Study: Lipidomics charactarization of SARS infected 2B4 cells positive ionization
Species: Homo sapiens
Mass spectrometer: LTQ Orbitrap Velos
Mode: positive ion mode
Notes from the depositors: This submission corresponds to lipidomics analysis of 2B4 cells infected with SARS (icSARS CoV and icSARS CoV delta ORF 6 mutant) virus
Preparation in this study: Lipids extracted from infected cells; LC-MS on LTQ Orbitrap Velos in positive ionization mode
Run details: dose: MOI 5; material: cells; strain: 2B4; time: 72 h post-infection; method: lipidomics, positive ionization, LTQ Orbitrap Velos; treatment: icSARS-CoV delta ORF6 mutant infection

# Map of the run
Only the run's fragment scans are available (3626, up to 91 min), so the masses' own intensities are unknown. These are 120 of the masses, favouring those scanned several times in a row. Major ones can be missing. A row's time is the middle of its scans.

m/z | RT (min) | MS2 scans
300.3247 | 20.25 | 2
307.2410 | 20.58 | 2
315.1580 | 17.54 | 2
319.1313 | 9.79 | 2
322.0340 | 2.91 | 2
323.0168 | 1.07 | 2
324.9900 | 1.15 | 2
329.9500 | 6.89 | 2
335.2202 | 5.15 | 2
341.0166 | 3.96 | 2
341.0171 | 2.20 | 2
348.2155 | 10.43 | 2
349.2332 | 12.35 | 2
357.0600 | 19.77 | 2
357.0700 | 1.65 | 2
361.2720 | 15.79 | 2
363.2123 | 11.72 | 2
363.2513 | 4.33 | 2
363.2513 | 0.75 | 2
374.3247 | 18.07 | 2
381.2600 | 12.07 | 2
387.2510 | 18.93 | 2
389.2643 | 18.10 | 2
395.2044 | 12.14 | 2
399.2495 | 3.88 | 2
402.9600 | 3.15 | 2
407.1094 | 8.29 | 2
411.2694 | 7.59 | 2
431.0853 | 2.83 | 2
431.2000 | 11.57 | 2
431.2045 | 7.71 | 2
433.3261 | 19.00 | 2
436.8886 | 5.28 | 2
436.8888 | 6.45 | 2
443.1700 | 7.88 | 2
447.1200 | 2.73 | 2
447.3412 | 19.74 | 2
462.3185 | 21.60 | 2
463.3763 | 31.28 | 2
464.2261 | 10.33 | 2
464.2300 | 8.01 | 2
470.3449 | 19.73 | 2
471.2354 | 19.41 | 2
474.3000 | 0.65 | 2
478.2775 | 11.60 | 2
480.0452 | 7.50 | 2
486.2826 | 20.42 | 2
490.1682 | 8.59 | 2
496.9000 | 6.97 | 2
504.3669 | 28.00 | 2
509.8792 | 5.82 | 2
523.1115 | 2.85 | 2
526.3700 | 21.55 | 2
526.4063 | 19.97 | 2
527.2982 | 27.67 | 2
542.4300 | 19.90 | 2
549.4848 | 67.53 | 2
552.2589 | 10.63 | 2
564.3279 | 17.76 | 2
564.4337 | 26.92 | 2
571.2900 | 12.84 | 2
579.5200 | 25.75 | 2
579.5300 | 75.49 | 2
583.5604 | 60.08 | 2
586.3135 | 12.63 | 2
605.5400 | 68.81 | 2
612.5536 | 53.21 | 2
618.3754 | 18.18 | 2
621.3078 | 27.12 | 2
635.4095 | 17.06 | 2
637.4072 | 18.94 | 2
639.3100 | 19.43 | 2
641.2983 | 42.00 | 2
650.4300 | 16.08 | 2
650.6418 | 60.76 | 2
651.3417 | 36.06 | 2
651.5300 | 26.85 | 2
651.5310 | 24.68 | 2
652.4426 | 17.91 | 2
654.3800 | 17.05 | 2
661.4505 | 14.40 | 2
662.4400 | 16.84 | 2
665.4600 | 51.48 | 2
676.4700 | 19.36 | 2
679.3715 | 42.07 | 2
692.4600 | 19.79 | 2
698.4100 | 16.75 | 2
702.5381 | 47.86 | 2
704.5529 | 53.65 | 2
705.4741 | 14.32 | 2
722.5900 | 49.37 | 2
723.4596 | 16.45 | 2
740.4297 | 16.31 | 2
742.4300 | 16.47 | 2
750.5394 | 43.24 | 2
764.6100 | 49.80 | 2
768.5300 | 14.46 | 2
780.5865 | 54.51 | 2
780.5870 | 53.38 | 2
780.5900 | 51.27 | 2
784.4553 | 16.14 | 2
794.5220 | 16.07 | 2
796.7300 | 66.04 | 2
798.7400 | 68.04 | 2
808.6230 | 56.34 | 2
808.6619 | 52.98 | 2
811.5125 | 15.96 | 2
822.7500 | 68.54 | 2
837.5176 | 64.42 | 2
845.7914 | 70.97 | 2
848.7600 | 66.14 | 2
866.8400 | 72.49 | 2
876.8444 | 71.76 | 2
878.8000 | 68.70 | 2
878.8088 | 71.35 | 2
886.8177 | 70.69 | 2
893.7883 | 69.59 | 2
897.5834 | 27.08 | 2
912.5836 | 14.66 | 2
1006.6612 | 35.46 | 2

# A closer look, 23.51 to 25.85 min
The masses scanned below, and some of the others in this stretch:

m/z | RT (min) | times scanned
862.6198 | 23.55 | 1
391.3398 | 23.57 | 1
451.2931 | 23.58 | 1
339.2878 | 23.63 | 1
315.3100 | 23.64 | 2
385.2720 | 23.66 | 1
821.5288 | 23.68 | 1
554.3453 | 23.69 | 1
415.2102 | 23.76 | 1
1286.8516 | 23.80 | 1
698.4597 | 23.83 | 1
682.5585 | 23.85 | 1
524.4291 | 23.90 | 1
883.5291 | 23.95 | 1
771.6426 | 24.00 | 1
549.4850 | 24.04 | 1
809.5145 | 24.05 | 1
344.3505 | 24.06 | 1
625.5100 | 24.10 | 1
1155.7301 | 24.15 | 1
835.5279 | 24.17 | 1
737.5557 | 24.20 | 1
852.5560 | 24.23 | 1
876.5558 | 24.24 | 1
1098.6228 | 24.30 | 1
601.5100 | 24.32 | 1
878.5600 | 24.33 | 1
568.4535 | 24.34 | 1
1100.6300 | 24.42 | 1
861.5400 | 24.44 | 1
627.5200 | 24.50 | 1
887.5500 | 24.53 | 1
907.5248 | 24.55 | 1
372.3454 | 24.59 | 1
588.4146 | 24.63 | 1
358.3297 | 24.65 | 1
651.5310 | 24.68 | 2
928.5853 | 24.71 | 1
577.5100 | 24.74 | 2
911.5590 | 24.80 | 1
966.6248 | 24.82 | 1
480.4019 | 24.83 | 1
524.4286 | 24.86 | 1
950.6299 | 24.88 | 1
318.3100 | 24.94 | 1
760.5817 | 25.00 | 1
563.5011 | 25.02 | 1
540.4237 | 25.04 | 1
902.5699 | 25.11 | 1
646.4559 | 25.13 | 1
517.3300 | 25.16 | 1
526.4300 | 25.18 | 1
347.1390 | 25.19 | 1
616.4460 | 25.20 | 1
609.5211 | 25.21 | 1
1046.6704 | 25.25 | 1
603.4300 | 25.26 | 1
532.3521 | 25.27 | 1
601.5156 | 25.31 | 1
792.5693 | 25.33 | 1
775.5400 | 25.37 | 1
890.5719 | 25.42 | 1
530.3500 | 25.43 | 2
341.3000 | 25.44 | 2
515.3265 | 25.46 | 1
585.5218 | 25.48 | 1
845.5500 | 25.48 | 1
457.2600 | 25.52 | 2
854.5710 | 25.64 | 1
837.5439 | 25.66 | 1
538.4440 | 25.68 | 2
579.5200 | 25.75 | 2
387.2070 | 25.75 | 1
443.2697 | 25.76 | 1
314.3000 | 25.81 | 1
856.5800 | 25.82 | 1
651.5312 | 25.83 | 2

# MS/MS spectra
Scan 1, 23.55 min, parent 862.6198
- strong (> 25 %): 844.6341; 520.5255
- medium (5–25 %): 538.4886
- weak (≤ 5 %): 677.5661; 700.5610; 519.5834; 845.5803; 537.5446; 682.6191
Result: Tentative composition C46H88NO13+. This scan alone may not settle the call. Much of the strong signal is not assigned to this ion.

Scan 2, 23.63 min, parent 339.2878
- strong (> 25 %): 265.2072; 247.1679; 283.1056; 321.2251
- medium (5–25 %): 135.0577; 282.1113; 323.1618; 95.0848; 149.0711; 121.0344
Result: The ion is C21H39O3+. This scan alone may not settle the call. Much of the strong signal is not assigned to this ion.

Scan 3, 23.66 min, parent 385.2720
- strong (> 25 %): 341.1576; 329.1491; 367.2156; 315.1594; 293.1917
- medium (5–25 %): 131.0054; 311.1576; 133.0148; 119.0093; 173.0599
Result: Tentative composition C25H37O3+. This scan alone may not settle the call. Much of the strong signal is not assigned to this ion.

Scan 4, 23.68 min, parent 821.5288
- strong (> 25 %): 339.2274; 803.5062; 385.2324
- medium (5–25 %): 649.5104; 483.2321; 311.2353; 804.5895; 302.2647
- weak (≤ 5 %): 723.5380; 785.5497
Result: Tentative composition C46H78O10P+. This scan alone may not settle the call. Confidence 0.72.
Fragment ions: 311.2353 C22H31O+; 339.2274 C16H36O5P+; 385.2324 C17H38O7P+; 483.2321 C21H40O10P+

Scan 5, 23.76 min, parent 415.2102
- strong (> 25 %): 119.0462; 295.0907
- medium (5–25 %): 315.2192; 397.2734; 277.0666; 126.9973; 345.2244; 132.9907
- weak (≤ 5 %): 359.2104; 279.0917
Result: Tentative composition C24H31O6+. This scan alone may not settle the call. Much of the strong signal is not assigned to this ion.

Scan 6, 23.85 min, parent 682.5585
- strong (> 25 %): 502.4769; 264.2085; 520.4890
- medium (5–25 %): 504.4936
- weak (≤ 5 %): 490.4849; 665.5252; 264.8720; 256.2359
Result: Tentative composition C40H76NO7+. This scan alone may not settle the call.

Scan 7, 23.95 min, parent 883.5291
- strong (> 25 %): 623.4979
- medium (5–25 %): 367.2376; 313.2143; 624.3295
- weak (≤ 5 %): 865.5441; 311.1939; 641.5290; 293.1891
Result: A weak lead: PI 38:6, C47H79O13P, [M+H]+. This scan alone may not settle the call. Confidence 0.67.
Fragment ions: 313.2143 C21H29O2+; 367.2376 C21H36O3P+; 623.4979 C34H72O7P+

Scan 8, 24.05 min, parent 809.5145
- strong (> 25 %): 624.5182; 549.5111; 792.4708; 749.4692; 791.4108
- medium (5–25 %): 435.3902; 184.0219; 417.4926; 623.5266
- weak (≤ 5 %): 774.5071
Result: Tentative composition C41H78O13P+. This scan alone may not settle the call.

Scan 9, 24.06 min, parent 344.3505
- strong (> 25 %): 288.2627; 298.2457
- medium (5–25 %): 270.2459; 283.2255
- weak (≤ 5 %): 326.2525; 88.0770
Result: Tentative composition C21H46NO2+. Much of the strong signal is not assigned to this ion.

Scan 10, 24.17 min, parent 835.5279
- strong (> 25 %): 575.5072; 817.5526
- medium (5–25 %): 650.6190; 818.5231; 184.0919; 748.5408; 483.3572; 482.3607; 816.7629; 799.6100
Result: Tentative composition C43H80O13P+.

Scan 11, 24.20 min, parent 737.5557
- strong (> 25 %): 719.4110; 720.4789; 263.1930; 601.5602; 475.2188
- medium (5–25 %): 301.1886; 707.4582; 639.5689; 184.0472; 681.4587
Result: Tentative composition C42H78N2O6P+. This scan alone may not settle the call.

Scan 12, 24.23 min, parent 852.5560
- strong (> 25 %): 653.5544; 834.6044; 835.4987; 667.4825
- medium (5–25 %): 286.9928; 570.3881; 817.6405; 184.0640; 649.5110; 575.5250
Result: Tentative composition C43H83NO13P+. This scan alone may not settle the call.

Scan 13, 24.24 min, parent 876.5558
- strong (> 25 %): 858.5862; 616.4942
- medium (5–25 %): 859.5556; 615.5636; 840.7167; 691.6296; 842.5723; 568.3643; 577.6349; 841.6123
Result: Tentative composition C45H83NO13P+.

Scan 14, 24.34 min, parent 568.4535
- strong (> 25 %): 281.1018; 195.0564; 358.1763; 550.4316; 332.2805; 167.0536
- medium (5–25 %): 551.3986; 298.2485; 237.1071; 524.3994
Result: Tentative composition C33H62NO6+. This scan alone may not settle the call.

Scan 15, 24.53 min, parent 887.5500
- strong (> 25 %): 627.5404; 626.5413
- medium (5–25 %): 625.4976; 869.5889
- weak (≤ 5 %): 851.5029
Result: Tentative composition C47H82O13P+. The selected precursor is its M+2 isotope peak.

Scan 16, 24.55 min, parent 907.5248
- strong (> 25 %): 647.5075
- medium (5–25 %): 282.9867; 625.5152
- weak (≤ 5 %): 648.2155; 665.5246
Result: Tentative composition C47H81NaO13P+. This scan alone may not settle the call. Confidence 0.72.
Fragment ions: 647.5075 C36H71O9+

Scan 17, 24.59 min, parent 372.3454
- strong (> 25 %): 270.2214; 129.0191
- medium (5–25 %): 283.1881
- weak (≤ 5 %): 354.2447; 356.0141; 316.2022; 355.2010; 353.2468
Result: Tentative composition C22H46NO3+.

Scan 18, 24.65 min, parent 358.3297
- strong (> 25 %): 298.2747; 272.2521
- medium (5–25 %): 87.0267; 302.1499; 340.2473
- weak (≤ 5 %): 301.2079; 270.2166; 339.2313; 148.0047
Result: Tentative composition C21H44NO3+. This scan alone may not settle the call.

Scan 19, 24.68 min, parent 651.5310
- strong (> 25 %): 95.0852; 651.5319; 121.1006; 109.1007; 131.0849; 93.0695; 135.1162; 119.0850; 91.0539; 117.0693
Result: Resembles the [M+H-H2O]+ spectrum of DG 36:6 (m/z 595.4721); the precursor differs by +C4H8. That gives C43H71O4+. The link is tentative.
Fragment ions: 91.0539 C7H7+; 93.0695 C7H9+; 95.0852 C7H11+; 109.1007 C8H13+; 117.0693 C9H9+; 119.0850 C9H11+; 121.1006 C9H13+; 131.0849 C10H11+; 135.1162 C10H15+; 651.5319 C43H71O4+ (precursor)

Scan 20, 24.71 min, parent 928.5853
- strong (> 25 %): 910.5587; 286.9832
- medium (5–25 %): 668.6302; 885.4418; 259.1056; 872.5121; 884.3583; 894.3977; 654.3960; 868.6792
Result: Tentative composition C49H87NO13P+. This scan alone may not settle the call.

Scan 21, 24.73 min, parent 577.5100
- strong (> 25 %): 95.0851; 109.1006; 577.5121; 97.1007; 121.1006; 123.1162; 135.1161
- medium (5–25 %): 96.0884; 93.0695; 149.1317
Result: By mass alone: 149.1317 C11H17+, 135.1161 C10H15+, 123.1162 C9H15+, 121.1006 C9H13+, 109.1006 C8H13+, 97.1007 C7H13+, 95.0851 C7H11+, 93.0695 C7H9+.

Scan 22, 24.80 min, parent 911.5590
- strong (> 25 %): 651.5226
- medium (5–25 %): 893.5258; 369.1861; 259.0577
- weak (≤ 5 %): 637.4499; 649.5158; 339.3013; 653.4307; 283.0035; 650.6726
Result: Likely the lipid PI 40:6 (C49H83O13P, [M+H]+). Confidence 0.76.

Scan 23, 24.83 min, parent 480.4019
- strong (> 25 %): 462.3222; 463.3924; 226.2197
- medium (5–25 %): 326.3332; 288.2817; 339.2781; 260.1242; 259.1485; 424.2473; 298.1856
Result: Tentative composition C29H54NO4+. This scan alone may not settle the call.

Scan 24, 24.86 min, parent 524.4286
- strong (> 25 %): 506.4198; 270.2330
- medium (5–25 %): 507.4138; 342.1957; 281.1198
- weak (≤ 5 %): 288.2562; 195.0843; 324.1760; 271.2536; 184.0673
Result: Tentative composition C31H58NO5+. This scan alone may not settle the call. Confidence 0.76.
Fragment ions: 270.2330 C20H30+•; 506.4198 C31H56NO4+ (loss of H2O)

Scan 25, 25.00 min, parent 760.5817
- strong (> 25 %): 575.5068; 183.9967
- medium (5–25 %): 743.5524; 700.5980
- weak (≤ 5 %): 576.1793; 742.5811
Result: Tentative composition C42H83NO8P+. This scan alone may not settle the call.

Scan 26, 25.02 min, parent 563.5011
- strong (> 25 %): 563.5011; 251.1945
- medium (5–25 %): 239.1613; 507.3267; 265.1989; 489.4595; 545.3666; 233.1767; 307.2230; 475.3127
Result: Tentative composition C36H67O4+. This scan alone may not settle the call.

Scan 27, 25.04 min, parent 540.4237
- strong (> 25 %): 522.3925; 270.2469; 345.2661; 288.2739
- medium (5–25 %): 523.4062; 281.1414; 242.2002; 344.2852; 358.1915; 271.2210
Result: Tentative composition C31H58NO6+. This scan alone may not settle the call.

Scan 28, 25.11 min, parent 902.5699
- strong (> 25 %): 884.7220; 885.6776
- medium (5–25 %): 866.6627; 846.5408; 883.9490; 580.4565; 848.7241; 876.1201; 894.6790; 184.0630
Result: Tentative composition C47H85NO13P+. This ion alone may not settle the call. Much of the strong signal is not assigned to this ion.

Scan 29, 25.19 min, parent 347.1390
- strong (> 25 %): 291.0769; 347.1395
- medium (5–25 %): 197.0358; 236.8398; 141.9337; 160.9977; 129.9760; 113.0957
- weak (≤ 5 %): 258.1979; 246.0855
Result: Neutral losses: C4H8 to 291.0769. Ranked ion formulas (unconfirmed): C19H24O4P+, score 0.52. The first would be C19H23O4P as [M+H]+. If C19H24O4P+: assigned ions: 291.0769 C15H16O4P+, 197.0358 C9H10O3P+, 113.0957 C7H13O+.

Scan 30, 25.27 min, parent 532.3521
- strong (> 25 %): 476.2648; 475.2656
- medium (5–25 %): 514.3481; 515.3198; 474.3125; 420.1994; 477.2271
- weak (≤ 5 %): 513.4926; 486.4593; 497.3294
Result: Tentative composition C31H51NO4P+. This ion alone may not settle the call. Much of the strong signal is not assigned to this ion.

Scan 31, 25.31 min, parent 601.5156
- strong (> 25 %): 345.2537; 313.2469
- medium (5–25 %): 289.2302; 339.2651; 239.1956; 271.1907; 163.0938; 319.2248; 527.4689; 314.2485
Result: Tentative composition C39H69O4+. Much of the strong signal is not assigned to this ion.

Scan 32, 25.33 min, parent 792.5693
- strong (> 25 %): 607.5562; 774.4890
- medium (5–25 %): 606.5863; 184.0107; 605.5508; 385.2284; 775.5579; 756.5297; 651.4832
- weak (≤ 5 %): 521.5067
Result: Tentative composition C42H83NO10P+. Confidence 0.74. Likely class: Glycerophospholipids.

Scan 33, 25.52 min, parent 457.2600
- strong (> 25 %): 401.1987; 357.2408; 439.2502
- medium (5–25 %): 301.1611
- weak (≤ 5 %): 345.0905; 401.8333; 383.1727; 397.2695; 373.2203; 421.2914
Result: Neutral losses: H2O to 439.2502, C4H8 to 401.1987.

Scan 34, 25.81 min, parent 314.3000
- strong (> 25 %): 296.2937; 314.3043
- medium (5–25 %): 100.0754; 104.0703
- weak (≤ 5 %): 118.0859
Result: By mass alone: 104.0703 C4H10NO2+, 100.0754 C5H10NO+.

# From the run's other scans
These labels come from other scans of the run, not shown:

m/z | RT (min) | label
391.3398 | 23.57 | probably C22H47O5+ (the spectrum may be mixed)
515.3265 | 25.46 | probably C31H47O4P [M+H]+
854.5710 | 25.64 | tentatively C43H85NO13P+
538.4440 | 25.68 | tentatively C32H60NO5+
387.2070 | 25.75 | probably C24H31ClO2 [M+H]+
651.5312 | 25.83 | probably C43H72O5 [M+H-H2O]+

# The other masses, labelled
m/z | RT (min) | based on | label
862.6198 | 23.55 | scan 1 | tentatively C46H88NO13+ (the spectrum may be mixed)
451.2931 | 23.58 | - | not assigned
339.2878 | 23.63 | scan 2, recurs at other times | probably C21H39O3+ (the spectrum may be mixed) (perhaps background, or a peak's tail)
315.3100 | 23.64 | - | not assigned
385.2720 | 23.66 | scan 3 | tentatively C25H37O3+ (the spectrum may be mixed)
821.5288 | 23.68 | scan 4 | tentatively C46H78O10P+
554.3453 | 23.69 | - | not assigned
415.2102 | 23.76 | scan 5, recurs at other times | tentatively C24H31O6+ (the spectrum may be mixed) (perhaps background, or a peak's tail)
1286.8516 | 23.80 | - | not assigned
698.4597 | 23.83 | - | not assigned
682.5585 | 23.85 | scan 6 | tentatively C40H76NO7+
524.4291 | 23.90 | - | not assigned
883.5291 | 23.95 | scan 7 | tentatively PI 38:6, C47H79O13P [M+H]+
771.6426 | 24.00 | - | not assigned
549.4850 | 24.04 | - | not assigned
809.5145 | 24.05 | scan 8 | tentatively C41H78O13P+
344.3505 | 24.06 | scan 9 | tentatively C21H46NO2+ (the spectrum may be mixed)
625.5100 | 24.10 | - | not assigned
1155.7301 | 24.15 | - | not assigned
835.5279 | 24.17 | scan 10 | tentatively C43H80O13P+
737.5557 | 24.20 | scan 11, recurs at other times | tentatively C42H78N2O6P+ (perhaps background, or a peak's tail)
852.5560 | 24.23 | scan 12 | tentatively C43H83NO13P+
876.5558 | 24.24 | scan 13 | tentatively C45H83NO13P+
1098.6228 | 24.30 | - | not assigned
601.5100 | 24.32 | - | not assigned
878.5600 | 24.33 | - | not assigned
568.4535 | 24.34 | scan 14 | tentatively C33H62NO6+
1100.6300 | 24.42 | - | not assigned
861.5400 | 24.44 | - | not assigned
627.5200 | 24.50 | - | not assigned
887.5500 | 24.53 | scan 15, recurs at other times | perhaps an isotope peak of C47H82O13P+ (perhaps background, or a peak's tail)
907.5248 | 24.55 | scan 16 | tentatively C47H81NaO13P+
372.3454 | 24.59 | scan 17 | tentatively C22H46NO3+
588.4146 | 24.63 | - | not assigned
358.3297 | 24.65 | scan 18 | tentatively C21H44NO3+
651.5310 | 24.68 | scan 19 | C43H71O4+
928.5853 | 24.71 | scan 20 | tentatively C49H87NO13P+
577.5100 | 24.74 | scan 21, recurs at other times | not assigned (perhaps background, or a peak's tail)
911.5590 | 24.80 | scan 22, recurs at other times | likely PI 40:6, C49H83O13P [M+H]+ (perhaps background, or a peak's tail)
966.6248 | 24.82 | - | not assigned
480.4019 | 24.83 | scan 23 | tentatively C29H54NO4+
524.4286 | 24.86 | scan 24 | tentatively C31H58NO5+
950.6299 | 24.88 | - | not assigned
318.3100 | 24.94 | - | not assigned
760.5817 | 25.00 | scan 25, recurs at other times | tentatively C42H83NO8P+ (perhaps background, or a peak's tail)
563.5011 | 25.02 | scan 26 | tentatively C36H67O4+
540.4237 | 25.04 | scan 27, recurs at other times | tentatively C31H58NO6+ (perhaps background, or a peak's tail)
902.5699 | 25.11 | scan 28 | tentatively C47H85NO13P+ (the spectrum may be mixed)
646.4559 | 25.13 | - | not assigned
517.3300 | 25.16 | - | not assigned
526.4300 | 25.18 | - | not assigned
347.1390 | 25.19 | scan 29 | not assigned
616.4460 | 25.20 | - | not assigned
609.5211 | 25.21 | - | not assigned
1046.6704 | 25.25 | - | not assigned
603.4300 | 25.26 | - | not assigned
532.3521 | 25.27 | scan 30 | tentatively C31H51NO4P+ (the spectrum may be mixed)
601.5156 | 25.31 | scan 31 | tentatively C39H69O4+ (the spectrum may be mixed)
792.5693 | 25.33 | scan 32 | tentatively C42H83NO10P+
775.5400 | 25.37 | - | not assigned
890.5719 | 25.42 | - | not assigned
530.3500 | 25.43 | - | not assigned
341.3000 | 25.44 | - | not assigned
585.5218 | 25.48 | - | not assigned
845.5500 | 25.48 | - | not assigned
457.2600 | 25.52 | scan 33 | not assigned
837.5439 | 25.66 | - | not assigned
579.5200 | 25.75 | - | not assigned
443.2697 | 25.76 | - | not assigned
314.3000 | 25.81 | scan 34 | not assigned
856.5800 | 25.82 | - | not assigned